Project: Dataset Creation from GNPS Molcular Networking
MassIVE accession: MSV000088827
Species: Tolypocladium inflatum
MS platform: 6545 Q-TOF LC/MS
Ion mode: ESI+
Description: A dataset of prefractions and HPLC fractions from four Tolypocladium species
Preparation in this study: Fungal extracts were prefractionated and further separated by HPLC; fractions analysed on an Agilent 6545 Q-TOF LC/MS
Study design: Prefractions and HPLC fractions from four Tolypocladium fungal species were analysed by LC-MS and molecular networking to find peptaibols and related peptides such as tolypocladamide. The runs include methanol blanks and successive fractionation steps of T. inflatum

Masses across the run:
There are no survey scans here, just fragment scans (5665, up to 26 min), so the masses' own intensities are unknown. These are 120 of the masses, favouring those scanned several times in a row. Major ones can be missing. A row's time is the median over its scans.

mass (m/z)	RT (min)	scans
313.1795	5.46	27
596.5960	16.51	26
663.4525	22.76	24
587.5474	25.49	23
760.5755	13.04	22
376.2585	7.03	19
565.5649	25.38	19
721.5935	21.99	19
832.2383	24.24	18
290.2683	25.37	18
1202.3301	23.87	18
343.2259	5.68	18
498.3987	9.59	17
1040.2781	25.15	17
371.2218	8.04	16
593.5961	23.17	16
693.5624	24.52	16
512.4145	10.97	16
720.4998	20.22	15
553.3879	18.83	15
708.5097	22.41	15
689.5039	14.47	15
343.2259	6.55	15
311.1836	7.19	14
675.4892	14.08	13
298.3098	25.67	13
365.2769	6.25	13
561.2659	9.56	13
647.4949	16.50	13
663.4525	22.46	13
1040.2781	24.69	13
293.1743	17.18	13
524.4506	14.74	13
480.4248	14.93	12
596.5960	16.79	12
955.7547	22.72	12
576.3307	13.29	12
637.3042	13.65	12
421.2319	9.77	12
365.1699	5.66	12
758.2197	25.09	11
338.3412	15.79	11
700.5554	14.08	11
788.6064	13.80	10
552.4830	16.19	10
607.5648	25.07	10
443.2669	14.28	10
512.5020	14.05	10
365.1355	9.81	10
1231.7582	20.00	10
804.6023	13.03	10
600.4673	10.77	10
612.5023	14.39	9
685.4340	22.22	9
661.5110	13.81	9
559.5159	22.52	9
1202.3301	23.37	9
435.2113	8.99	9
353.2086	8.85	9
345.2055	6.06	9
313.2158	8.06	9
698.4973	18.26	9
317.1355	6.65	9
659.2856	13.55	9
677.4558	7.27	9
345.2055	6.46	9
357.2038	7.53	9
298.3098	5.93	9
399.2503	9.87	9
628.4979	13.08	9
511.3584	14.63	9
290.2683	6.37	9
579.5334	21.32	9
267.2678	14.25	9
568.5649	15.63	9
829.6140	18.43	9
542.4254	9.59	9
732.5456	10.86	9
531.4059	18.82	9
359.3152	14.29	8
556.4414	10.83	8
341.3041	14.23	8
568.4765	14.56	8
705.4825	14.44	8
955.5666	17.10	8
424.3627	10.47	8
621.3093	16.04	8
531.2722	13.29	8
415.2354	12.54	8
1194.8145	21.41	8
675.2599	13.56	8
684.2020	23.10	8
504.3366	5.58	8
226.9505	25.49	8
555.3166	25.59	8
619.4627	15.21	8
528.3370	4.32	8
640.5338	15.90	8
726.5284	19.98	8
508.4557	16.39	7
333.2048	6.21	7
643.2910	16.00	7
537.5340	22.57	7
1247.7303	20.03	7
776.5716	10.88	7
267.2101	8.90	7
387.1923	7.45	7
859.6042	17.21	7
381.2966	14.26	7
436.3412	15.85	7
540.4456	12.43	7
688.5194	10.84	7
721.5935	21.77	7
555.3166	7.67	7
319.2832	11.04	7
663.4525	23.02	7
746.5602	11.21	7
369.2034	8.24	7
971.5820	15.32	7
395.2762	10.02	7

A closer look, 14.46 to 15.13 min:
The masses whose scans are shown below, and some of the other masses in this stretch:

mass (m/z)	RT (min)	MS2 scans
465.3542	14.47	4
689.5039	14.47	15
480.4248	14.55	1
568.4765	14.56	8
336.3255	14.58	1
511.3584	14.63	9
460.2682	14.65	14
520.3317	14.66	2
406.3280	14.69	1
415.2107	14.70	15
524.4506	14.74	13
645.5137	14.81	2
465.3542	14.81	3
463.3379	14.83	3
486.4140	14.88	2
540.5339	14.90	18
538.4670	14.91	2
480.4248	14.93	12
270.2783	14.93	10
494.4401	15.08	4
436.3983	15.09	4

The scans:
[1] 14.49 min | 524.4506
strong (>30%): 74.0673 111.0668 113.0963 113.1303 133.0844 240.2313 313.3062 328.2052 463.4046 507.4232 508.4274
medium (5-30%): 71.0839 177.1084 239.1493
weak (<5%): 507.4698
Ion formula probably C28H62NO7+.

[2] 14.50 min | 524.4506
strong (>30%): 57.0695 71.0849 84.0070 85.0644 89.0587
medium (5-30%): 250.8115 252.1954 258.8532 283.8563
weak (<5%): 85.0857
Ion formula probably C28H62NO7+. (p = 0.72).
Fragment ions: 57.0695 C4H9+; 71.0849 C5H11+; 85.0644 C5H9O+; 252.1954 C15H26NO2+

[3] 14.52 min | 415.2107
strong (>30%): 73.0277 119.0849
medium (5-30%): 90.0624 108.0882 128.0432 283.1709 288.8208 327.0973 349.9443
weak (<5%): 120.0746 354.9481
Ion formula probably C24H31O6+. This scan alone may not settle the call. (p = 0.86).
Structure candidates, most likely first: Dimethyldibenzylidene sorbitol, Cc1ccc(C2OC3COC(c4ccc(C)c(C)c4)OC3C(C(O)CO)O2)cc1C as [M+H]+ 0.13; Gelomulide O, CC(=O)OC1CC(OC(C)=O)C2(C)C(CCC34OC3C3=C(C)C(=O)OC3CC42)C1(C)C as [M+H-H2O]+ 0.11; none of these 0.76
Fragment ions: 73.0277 C3H5O2+; 119.0849 C9H11+

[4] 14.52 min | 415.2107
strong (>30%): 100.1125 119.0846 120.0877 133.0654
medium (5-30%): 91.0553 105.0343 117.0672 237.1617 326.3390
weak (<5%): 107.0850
Ion formula probably C24H31O6+. (p = 0.87).
Structure candidates, most likely first: Dimethyldibenzylidene sorbitol, Cc1ccc(C2OC3COC(c4ccc(C)c(C)c4)OC3C(C(O)CO)O2)cc1C as [M+H]+ 0.16; Gelomulide O, CC(=O)OC1CC(OC(C)=O)C2(C)C(CCC34OC3C3=C(C)C(=O)OC3CC42)C1(C)C as [M+H-H2O]+ 0.13; none of these 0.71
Fragment ions: 105.0343 C7H5O+; 119.0846 C9H11+; 133.0654 C9H9O+

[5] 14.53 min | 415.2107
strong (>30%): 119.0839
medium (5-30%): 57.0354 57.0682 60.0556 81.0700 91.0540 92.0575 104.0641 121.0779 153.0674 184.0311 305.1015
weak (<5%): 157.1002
Ion formula C24H31O6+; adduct and structure open. Some main peaks are unassigned, so the spectrum may be mixed.

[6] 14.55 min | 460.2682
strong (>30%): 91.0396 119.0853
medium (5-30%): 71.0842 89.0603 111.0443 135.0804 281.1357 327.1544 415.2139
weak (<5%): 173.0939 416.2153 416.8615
Ion formula probably C26H38NO6+. This scan alone may not settle the call. (p = 0.70).
Fragment ions: 91.0396 C3H7O3+; 111.0443 C6H7O2+; 119.0853 C9H11+; 135.0804 C9H11O+

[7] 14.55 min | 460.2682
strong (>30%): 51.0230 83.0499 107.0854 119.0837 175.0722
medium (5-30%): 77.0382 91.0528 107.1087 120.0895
Ion formula probably C26H38NO6+. This scan alone may not settle the call. (p = 0.90).
Fragment ions: 51.0230 C4H3+; 77.0382 C6H5+; 83.0499 C5H7O+; 107.0854 C8H11+

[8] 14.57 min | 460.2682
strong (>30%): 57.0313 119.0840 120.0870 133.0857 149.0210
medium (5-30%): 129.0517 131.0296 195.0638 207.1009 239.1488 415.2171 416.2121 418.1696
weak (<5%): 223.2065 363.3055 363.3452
Ion formula probably C26H38NO6+. This scan alone may not settle the call. Some main peaks are unassigned, so the spectrum may be mixed.

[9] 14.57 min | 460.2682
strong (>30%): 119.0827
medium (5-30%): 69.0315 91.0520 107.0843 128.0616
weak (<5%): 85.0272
Ion formula probably C26H38NO6+. This scan alone may not settle the call. Some main peaks are unassigned, so the spectrum may be mixed.

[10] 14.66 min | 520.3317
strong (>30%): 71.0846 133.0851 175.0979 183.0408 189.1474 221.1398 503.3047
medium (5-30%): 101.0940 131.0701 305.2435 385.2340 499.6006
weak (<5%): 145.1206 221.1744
Ion formula probably C22H50NO12+. (p = 0.75).
Fragment ions: 71.0846 C5H11+; 131.0701 C6H11O3+; 133.0851 C6H13O3+; 175.0979 C11H13NO+•; 189.1474 C10H21O3+; 221.1398 C13H19NO2+•; 503.3047 C22H47O12+ (NH3 lost)

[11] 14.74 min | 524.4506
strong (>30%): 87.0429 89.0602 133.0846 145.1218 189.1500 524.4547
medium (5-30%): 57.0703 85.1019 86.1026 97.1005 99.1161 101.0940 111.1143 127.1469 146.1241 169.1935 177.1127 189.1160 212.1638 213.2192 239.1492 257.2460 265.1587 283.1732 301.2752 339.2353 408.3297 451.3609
Ion formula C28H62NO7+; adduct and structure open. (p = 0.98). Class: Organooxygen compounds.
Fragment ions: 57.0703 C4H9+; 85.1019 C6H13+; 87.0429 C4H7O2+; 97.1005 C7H13+; 99.1161 C7H15+; 145.1218 C8H17O2+; 189.1500 C13H19N+•; 212.1638 C12H22NO2+; 239.1492 C10H23O6+; 257.2460 C16H33O2+; 283.1732 C12H27O7+; 339.2353 C16H35O7+; 408.3297 C21H46NO6+; 451.3609 C24H51O7+ (C4H11N lost); 524.4547 C28H62NO7+ (precursor)

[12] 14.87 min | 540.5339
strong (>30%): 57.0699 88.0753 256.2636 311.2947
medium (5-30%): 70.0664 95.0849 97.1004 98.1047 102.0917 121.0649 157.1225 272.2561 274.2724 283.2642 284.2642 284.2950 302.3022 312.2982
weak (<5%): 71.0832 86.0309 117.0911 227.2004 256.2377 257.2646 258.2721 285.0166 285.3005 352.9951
Ion formula C34H70NO3+; adduct and structure open. (p = 0.95). Class: Fatty Acyls.
Fragment ions: 57.0699 C4H9+; 88.0753 C4H10NO+; 95.0849 C7H11+; 97.1004 C7H13+; 102.0917 C5H12NO+; 117.0911 C6H13O2+; 121.0649 C8H9O+; 157.1225 C9H17O2+; 256.2636 C16H34NO+; 274.2724 C16H36NO2+; 283.2642 C18H35O2+; 284.2950 C18H38NO+; 311.2947 C20H39O2+

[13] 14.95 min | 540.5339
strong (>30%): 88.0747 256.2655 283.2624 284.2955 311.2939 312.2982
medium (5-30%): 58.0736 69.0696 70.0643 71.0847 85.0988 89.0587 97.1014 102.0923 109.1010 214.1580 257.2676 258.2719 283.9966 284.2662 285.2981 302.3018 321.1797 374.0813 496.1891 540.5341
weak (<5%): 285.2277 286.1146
Ion formula C34H70NO3+; adduct and structure open. (p = 0.95). Class: Fatty Acyls.
Fragment ions: 69.0696 C5H9+; 70.0643 C4H8N+; 71.0847 C5H11+; 88.0747 C4H10NO+; 97.1014 C7H13+; 109.1010 C8H13+; 283.2624 C18H35O2+; 284.2955 C18H38NO+; 311.2939 C20H39O2+; 540.5341 C34H70NO3+ (precursor)

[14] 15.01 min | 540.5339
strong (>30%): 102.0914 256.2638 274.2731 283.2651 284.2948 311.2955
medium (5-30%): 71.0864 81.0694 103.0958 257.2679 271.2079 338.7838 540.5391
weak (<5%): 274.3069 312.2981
Ion formula C34H70NO3+; adduct and structure open. (p = 0.99).
Fragment ions: 71.0864 C5H11+; 81.0694 C6H9+; 102.0914 C5H12NO+; 256.2638 C16H34NO+; 274.2731 C16H36NO2+; 284.2948 C18H38NO+; 311.2955 C20H39O2+; 540.5391 C34H70NO3+ (precursor)

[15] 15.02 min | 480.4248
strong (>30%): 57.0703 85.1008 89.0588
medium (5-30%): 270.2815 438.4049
Ion C26H58NO6+, likely [M+NH4]+ of C26H54O6; structure open. (p = 0.72). Class: Organooxygen compounds.
Structure candidates for C26H54O6 [M+NH4]+, most likely first: 2-[2-[2-[2-(2-hexadecoxyethoxy)ethoxy]ethoxy]ethoxy]ethanol, CCCCCCCCCCCCCCCCOCCOCCOCCOCCOCCO 0.36; CCCCCCCCC(CO)OCCOCCOCCOC(CO)CCCCCCCC 0.03; none of these 0.61
Fragment ions: 57.0703 C4H9+; 85.1008 C6H13+

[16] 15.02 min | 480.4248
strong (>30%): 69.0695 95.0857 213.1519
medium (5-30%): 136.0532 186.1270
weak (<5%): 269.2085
Ion formula probably C26H58NO6+. This scan alone may not settle the call.

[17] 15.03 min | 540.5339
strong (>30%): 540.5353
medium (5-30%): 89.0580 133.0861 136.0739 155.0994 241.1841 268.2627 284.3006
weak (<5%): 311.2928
Ion formula probably C34H70NO3+. This scan alone may not settle the call.

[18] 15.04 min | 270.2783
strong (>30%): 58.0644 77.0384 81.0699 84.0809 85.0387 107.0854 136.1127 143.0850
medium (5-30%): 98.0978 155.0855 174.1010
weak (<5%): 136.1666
Ion formula probably C17H36NO+.

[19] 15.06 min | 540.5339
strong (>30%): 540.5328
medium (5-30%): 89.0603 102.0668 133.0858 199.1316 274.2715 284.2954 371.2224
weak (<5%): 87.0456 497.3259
Ion formula probably C34H70NO3+. (p = 0.71).
Fragment ions: 199.1316 C11H19O3+; 284.2954 C18H38NO+; 540.5328 C34H70NO3+ (precursor)

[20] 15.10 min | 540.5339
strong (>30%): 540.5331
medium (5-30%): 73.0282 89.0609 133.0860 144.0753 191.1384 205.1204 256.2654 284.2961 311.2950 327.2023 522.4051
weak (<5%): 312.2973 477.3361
Ion formula C34H70NO3+; adduct and structure open. This scan alone may not settle the call.

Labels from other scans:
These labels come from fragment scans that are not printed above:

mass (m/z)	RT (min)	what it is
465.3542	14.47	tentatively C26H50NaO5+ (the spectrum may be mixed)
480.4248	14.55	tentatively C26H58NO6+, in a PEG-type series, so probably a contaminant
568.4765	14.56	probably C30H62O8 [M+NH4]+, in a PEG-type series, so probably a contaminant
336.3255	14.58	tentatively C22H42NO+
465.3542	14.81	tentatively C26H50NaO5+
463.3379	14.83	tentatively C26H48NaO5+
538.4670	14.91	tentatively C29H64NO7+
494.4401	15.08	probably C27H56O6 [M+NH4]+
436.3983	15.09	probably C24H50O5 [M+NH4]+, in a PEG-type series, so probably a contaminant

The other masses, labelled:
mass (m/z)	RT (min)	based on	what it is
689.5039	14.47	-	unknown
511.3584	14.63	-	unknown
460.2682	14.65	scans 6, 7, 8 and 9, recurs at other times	tentatively C26H38NO6+ (perhaps background, or a peak's tail)
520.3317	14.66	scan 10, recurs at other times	tentatively C22H50NO12+ (perhaps background, or a peak's tail)
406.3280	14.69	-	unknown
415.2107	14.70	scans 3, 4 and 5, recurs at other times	tentatively C24H31O6+ (perhaps background, or a peak's tail)
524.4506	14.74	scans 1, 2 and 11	tentatively C28H62NO7+, in a PEG-type series, so probably a contaminant
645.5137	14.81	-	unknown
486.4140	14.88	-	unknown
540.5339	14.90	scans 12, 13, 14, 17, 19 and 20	C34H70NO3+
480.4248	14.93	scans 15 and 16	probably C26H54O6 [M+NH4]+, in a PEG-type series, so probably a contaminant
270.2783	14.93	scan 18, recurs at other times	tentatively C17H36NO+ (perhaps background, or a peak's tail)